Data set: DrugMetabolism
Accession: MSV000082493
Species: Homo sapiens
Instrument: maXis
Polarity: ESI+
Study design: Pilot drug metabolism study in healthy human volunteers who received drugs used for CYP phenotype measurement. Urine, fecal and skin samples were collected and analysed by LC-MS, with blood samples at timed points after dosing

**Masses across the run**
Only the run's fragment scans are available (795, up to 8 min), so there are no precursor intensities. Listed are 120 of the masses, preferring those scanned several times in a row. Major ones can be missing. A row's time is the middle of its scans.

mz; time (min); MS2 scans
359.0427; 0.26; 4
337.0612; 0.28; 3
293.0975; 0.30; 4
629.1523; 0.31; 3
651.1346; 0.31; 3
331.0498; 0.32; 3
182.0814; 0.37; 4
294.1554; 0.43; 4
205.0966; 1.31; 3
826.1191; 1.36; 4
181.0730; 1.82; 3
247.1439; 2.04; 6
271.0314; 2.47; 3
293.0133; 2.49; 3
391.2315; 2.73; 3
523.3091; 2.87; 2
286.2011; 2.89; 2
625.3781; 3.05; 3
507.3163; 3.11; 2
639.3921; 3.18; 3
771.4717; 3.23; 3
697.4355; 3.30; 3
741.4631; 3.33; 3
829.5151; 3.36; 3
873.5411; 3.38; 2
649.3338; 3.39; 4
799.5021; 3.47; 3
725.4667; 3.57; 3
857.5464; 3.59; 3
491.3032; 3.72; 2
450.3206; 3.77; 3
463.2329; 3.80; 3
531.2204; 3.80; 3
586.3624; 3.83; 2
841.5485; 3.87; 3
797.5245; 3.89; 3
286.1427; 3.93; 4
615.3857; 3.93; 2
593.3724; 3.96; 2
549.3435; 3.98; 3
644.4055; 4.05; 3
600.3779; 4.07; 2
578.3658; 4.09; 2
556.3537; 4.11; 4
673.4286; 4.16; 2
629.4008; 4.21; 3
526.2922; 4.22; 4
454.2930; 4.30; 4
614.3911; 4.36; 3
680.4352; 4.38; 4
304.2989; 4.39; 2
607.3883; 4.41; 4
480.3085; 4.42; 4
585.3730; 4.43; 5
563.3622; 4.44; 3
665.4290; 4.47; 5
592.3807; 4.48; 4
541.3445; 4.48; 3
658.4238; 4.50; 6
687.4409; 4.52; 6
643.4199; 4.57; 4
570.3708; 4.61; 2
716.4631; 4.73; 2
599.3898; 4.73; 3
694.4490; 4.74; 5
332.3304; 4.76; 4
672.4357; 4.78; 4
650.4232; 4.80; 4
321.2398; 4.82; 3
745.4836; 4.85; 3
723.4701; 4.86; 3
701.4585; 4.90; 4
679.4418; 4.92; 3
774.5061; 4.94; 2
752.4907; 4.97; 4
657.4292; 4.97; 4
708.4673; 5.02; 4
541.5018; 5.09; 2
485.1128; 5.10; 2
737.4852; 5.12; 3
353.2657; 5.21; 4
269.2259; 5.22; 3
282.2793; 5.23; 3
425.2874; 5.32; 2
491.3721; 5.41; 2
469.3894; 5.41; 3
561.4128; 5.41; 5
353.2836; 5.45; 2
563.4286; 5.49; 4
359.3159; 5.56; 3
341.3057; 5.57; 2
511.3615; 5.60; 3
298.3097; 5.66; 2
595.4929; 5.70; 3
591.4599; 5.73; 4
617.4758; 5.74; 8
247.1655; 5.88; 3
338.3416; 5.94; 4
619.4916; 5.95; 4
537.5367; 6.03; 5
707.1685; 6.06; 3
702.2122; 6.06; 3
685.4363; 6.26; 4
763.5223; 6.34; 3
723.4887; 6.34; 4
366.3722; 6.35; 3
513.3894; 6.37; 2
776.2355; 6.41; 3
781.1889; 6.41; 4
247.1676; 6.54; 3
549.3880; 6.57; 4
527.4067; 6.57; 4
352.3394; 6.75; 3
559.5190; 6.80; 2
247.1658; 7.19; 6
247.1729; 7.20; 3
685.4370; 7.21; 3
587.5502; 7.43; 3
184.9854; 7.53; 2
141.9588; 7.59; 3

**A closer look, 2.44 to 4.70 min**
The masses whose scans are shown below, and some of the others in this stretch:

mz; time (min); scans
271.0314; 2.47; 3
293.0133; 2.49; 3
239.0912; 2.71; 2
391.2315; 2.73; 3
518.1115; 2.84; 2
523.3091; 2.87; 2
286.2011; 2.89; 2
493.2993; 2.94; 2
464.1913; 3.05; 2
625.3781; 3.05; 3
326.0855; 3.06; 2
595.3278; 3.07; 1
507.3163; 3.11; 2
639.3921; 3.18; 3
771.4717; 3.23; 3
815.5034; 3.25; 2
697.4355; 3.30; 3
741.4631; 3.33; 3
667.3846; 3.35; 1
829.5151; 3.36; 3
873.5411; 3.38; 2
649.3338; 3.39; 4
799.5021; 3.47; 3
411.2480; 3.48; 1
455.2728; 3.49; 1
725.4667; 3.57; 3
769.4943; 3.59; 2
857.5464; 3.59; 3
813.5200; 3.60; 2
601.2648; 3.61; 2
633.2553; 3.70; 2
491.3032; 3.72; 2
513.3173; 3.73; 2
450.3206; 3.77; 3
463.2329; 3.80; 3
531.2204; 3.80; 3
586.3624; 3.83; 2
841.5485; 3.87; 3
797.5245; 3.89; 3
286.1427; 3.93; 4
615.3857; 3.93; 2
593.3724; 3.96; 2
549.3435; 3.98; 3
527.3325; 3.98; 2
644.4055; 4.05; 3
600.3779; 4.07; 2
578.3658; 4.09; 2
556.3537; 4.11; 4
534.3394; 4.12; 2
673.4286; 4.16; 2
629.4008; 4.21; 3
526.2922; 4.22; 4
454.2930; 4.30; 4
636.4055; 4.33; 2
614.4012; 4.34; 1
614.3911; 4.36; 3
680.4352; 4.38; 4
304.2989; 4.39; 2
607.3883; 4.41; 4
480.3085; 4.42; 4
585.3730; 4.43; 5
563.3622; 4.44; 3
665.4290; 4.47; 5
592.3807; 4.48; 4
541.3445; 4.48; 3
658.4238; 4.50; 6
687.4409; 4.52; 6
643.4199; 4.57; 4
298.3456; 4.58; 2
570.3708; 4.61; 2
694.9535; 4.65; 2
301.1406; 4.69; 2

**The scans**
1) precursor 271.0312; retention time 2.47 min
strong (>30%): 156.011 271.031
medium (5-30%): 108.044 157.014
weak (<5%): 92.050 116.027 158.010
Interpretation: C9H10N4O2S2, seen as [M+H]+. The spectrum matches sulfamethizole, Cc1nnc(NS(=O)(=O)c2ccc(N)cc2)s1 (MSI level 2). No standard was run, so an isomer is possible. Compound class: Benzenoids / Benzene and substituted derivatives.
Assigned peaks: 271.031 C9H11N4O2S2+ (precursor) | 158.010 C6H8NS2+ | 156.011 C6H6NO2S+ (*S(=O)(=O)c1ccc(N)cc1) | 116.027 C3H6N3S+ | 108.044 C6H6NO+ | 92.050 C6H6N+ (*c1ccc(N)cc1)

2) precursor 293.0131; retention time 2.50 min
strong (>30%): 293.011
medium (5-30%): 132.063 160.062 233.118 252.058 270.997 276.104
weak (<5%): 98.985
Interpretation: Elutes with scan 1, and together they fit one molecule, C9H10N4O2S2, as [M+H]+ there and [M+Na]+ here. [M+Na]+ of C9H10N4O2S2, probably sulfamethizole, Cc1nnc(NS(=O)(=O)c2ccc(N)cc2)s1. (p = 0.87) Likely class: Benzene and substituted derivatives. This ion alone may not settle the call.

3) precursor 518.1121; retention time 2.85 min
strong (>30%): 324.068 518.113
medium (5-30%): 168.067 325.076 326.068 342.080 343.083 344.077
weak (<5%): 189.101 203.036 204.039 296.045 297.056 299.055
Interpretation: [M+H]+ of C24H21ClFN3O7; a weak lead is 1-hydroxymidazolam beta-glucuronide, O=C(O)C1OC(OCc2ncc3n2-c2ccc(Cl)cc2C(c2ccccc2F)=NC3)C(O)C(O)C1O or something close to it. (p = 0.64). Likely class: Benzodiazepines.
Assigned peaks: 518.113 C24H22ClFN3O7+ (precursor) | 342.080 C18H14ClFN3O+ | 168.067 C5H11FNO4+

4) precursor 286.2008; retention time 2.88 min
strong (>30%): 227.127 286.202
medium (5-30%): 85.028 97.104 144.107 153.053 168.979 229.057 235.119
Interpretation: Ion formula C15H28NO4+; adduct and structure open. (p = 0.98). Likely class: Fatty Acyls. A better scan would help confirm this.
Assigned peaks: 286.202 C15H28NO4+ (precursor) | 227.127 C12H19O4+ loss of C3H9N | 153.053 C8H9O3+ | 85.028 C4H5O2+

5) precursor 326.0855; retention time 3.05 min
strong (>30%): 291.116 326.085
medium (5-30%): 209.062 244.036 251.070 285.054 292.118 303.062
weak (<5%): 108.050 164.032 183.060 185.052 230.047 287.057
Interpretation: Tentatively Midazolam, Cc1ncc2n1-c1ccc(Cl)cc1C(c1ccccc1F)=NC2 (C18H13ClFN3, [M+H]+).

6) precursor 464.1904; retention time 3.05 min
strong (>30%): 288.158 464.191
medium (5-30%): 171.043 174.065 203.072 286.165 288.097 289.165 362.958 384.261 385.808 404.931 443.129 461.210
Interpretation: Likely formula C23H29NO9 ([M+H]+, ion C23H30NO9+). (p = 0.87). Likely class: Organooxygen compounds.
Ranked candidates for C23H29NO9 [M+H]+: 0.20 COc1cc(C=CC=CC(=O)N2CCCCC2)ccc1OC1OC(C(=O)O)C(O)C(O)C1O (in silico) | 0.80 none of these
Assigned peaks: 464.191 C23H30NO9+ (precursor) | 289.165 C14H25O6+ | 288.158 C17H22NO3+ | 286.165 C14H24NO5+ | 171.043 C11H7O2+

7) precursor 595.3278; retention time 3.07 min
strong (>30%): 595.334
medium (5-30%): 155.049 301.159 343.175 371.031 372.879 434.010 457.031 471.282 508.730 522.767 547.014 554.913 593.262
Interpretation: Best ion formula, uncertain: C33H45N4O6+. The selected precursor is its M+2 isotope peak.

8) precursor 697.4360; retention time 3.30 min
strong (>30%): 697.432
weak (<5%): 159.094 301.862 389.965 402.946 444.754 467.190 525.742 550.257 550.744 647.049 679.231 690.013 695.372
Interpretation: Best ion formula, uncertain: C38H62N2NaO8+. This ion alone may not settle the call.

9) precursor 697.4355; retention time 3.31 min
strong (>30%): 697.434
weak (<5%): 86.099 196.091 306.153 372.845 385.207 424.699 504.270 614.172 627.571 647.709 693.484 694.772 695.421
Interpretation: Best ion formula, uncertain: C38H62N2NaO8+. This ion alone may not settle the call.

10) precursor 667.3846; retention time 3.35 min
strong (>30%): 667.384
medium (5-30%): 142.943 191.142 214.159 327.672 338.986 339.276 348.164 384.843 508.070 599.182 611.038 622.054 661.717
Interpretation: Best ion formula, uncertain: C34H55N2O11+. This ion alone may not settle the call.

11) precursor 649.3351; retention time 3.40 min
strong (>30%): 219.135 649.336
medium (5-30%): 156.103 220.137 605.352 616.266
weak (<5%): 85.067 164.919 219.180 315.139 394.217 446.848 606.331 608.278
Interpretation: Best ion formula, uncertain: C32H51NNaO11+. The selected precursor is its M+1 isotope peak. (p = 0.62)

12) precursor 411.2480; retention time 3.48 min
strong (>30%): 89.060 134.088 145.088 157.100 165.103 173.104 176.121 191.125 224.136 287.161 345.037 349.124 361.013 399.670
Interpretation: Low-mass fragments fit 89.060 C4H9O2+.

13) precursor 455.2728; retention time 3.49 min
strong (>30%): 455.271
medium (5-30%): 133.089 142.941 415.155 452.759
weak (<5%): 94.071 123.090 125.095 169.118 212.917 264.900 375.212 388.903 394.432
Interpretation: Best ion formula, uncertain: C26H40NaO5+. This ion alone may not settle the call.

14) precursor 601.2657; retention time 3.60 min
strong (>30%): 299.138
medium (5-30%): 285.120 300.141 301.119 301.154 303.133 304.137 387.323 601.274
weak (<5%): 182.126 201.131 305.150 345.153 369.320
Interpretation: Likely formula C33H36N4O7 ([M+H]+, ion C33H37N4O7+). (p = 0.88). Likely class: Tetrapyrroles and derivatives.
Assigned peaks: 304.137 C13H22NO7+ | 301.154 C17H21N2O3+ | 299.138 C17H19N2O3+

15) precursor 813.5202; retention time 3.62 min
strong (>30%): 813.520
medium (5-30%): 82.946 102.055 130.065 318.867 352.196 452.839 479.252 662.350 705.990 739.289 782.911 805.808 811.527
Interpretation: Low-mass fragments fit 130.065 C9H8N+, 102.055 C4H8NO2+.

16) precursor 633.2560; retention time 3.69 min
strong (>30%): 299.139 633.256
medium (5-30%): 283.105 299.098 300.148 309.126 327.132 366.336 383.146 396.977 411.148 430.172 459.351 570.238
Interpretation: Precursor loses C8H13NO5 to 430.172.

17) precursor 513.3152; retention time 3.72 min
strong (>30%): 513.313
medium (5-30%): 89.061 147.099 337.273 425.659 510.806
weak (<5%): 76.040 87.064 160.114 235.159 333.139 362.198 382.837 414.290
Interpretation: Low-mass fragments fit 89.061 C4H9O2+, 76.040 C2H6NO2+.

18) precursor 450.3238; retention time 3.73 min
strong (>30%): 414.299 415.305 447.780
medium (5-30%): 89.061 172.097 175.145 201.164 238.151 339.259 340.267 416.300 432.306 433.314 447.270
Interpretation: Likely formula C26H43NO5 ([M+H]+, ion C26H44NO5+). (p = 0.89).
Ranked candidates for C26H43NO5 [M+H]+: 0.28 glycodeoxycholic acid, CC(CCC(=O)NCC(=O)O)C1CCC2C3CCC4CC(O)CCC4(C)C3CC(O)C12C | 0.03 Glycohyodeoxycholic acid, CC(CCC(=O)NCC(=O)O)C1CCC2C3CC(O)C4CC(O)CCC4(C)C3CCC12C | 0.69 none of these
Assigned peaks: 432.306 C26H42NO4+ loss of H2O | 414.299 C26H40NO3+ loss of 2 H2O | 201.164 C15H21+ | 172.097 C8H14NO3+

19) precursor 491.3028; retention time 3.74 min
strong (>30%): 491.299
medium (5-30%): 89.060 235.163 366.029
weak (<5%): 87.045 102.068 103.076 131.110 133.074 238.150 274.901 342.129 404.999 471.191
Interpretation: Low-mass fragments fit 103.076 C5H11O2+, 89.060 C4H9O2+, 87.045 C4H7O2+.

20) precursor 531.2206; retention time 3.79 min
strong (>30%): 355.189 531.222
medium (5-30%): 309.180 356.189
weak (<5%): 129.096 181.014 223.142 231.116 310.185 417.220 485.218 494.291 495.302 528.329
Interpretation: Best ion formula, uncertain: C26H36NaO10+. A better scan would help confirm this. (p = 0.79).
Assigned peaks: 531.222 C26H36NaO10+ (precursor) | 417.220 C22H34NaO6+ | 231.116 C18H15+ | 181.014 C8H5O5+

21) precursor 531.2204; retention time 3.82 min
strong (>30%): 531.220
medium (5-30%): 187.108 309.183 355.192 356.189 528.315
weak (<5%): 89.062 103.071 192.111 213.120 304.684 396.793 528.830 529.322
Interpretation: Best ion formula, uncertain: C26H36NaO10+.

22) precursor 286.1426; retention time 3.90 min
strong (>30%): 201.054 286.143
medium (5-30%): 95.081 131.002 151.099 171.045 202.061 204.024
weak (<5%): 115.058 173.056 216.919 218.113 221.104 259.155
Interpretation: [M+H]+ of C17H19NO3; a weak lead is Piperine, O=C(C=CC=Cc1ccc2c(c1)OCO2)N1CCCCC1 or something close to it.

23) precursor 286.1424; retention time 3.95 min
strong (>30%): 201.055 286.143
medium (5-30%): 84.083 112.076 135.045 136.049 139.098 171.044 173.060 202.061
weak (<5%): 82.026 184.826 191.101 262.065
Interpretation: [M+H]+ of C17H19NO3, probably Piperine, O=C(C=CC=Cc1ccc2c(c1)OCO2)N1CCCCC1. (p = 0.88). Likely class: Benzodioxoles.
Ranked candidates for C17H19NO3 [M+H]+: 0.88 Piperine, O=C(C=CC=Cc1ccc2c(c1)OCO2)N1CCCCC1 | 0.12 none of these
Assigned peaks: 286.143 C17H20NO3+ (precursor) | 201.055 C12H9O3+ (*C(=O)C=CC=Cc1ccc2c(c1)OCO2) | 173.060 C11H9O2+ (*C=CC=Cc1ccc2c(c1)OCO2) | 171.044 C11H7O2+ | 112.076 C6H10NO+ (*C(=O)N1CCCCC1)

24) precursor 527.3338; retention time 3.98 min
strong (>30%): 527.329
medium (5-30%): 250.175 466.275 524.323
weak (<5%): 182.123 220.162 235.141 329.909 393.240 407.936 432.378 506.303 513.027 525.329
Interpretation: Best ion formula, uncertain: C30H48NaO6+. This ion alone may not settle the call.

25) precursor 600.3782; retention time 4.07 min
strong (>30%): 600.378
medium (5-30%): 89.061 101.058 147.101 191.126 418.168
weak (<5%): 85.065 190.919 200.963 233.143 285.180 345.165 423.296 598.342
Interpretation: Low-mass fragments fit 89.061 C4H9O2+.

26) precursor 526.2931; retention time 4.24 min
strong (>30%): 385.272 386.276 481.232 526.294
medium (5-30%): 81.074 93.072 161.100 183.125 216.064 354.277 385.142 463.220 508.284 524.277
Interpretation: A weak lead: LPE 22:6, C27H44NO7P, [M+H]+. (p = 0.54).
Assigned peaks: 526.294 C27H45NO7P+ (precursor) | 508.284 C27H43NO6P+ loss of H2O | 481.232 C25H38O7P+ loss of C2H7N | 463.220 C25H36O6P+ | 385.272 C25H37O3+ | 385.142 C18H26O7P+

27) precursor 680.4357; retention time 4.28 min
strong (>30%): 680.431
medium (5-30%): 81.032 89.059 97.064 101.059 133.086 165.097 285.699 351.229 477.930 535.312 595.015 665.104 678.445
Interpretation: Low-mass fragments fit 89.059 C4H9O2+.

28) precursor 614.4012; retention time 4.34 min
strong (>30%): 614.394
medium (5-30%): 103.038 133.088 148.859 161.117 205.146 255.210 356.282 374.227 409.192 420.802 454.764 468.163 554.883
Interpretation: Low-mass fragments fit 103.038 C4H7O3+.

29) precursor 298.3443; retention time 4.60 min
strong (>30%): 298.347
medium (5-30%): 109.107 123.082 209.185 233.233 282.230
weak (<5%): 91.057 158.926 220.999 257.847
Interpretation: Best ion formula, uncertain: C20H44N+. A better scan would help confirm this.

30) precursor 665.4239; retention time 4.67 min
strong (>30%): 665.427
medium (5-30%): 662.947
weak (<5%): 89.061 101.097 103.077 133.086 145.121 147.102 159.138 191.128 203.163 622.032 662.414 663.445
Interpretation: Low-mass fragments fit 101.097 C6H13O+, 89.061 C4H9O2+.

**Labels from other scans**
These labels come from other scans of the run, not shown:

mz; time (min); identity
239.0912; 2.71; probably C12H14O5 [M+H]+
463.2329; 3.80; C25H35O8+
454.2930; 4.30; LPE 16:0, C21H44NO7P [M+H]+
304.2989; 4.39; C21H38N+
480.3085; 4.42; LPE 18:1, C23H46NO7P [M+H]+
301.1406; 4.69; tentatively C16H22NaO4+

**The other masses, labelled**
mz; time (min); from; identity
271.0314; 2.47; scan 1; putatively sulfamethizole, C9H10N4O2S2 [M+H]+, often an added standard
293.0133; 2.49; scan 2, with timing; probably [M+Na]+ of the molecule that gives 271.0314 (putatively sulfamethizole), often an added standard
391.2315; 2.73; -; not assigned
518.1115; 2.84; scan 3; tentatively 1-hydroxymidazolam beta-glucuronide or an isomer, C24H21ClFN3O7 [M+H]+
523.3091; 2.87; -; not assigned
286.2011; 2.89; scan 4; probably C15H28NO4+
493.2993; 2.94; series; probably an ethoxylated polymer, in a series with steps of C2H4O
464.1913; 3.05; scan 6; probably C23H29NO9 [M+H]+
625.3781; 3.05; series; probably an ethoxylated polymer, in a series with steps of C2H4O
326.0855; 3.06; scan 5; tentatively Midazolam, C18H13ClFN3 [M+H]+
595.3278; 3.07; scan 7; perhaps an isotope peak of C33H45N4O6+
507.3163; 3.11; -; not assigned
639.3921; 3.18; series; probably an ethoxylated polymer, in a series with steps of C2H4O
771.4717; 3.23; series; probably an ethoxylated polymer, in a series with steps of C2H4O
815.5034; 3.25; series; probably an ethoxylated polymer, in a series with steps of C2H4O
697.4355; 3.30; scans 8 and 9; tentatively C38H62N2NaO8+
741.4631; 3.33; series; probably an ethoxylated polymer, in a series with steps of C2H4O
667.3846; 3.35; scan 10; tentatively C34H55N2O11+
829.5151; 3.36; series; probably an ethoxylated polymer, in a series with steps of C2H4O
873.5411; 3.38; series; probably an ethoxylated polymer, in a series with steps of C2H4O
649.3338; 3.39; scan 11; perhaps an isotope peak of C32H51NNaO11+
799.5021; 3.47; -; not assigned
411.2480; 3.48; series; probably an ethoxylated polymer, in a series with steps of C2H4O
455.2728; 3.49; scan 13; tentatively C26H40NaO5+, in a PEG-type series, so probably a contaminant
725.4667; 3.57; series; probably an ethoxylated polymer, in a series with steps of C2H4O
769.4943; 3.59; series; probably an ethoxylated polymer, in a series with steps of C2H4O
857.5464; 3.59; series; probably an ethoxylated polymer, in a series with steps of C2H4O
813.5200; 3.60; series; probably an ethoxylated polymer, in a series with steps of C2H4O
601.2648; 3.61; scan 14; probably C33H36N4O7 [M+H]+
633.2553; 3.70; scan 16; not assigned
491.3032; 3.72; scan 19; not assigned
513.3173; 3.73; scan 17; not assigned
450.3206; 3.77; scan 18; probably C26H43NO5 [M+H]+
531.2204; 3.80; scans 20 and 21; tentatively C26H36NaO10+
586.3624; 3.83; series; probably an ethoxylated polymer, in a series with steps of C2H4O
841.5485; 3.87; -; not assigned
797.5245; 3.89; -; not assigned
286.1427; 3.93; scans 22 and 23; likely Piperine, C17H19NO3 [M+H]+
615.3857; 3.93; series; probably an ethoxylated polymer, in a series with steps of C2H4O
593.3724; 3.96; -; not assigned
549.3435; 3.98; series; probably an ethoxylated polymer, in a series with steps of C2H4O
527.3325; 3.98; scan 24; tentatively C30H48NaO6+, in a PEG-type series, so probably a contaminant
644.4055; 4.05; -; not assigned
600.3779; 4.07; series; probably an ethoxylated polymer, in a series with steps of C2H4O
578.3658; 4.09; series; probably an ethoxylated polymer, in a series with steps of C2H4O
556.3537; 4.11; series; probably an ethoxylated polymer, in a series with steps of C2H4O
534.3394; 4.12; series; probably an ethoxylated polymer, in a series with steps of C2H4O
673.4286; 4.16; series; probably an ethoxylated polymer, in a series with steps of C2H4O
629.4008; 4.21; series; probably an ethoxylated polymer, in a series with steps of C2H4O
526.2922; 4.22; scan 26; tentatively LPE 22:6, C27H44NO7P [M+H]+
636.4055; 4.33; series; probably an ethoxylated polymer, in a series with steps of C2H4O
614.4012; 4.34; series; probably an ethoxylated polymer, in a series with steps of C2H4O
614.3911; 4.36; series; probably an ethoxylated polymer, in a series with steps of C2H4O
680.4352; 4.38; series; probably an ethoxylated polymer, in a series with steps of C2H4O
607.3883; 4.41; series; probably an ethoxylated polymer, in a series with steps of C2H4O
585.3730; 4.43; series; probably an ethoxylated polymer, in a series with steps of C2H4O
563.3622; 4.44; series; probably an ethoxylated polymer, in a series with steps of C2H4O
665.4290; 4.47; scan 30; not assigned
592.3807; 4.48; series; probably an ethoxylated polymer, in a series with steps of C2H4O
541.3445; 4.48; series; probably an ethoxylated polymer, in a series with steps of C2H4O
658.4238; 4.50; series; probably an ethoxylated polymer, in a series with steps of C2H4O
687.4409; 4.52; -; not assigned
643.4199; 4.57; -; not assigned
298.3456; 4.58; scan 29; tentatively C20H44N+
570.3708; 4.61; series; probably an ethoxylated polymer, in a series with steps of C2H4O
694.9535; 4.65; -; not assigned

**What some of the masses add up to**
- At 2.47 min, 2 masses probably come from one molecule, putatively sulfamethizole (C9H10N4O2S2), often an added standard: 271.0314 [M+H]+ and 293.0133 [M+Na]+.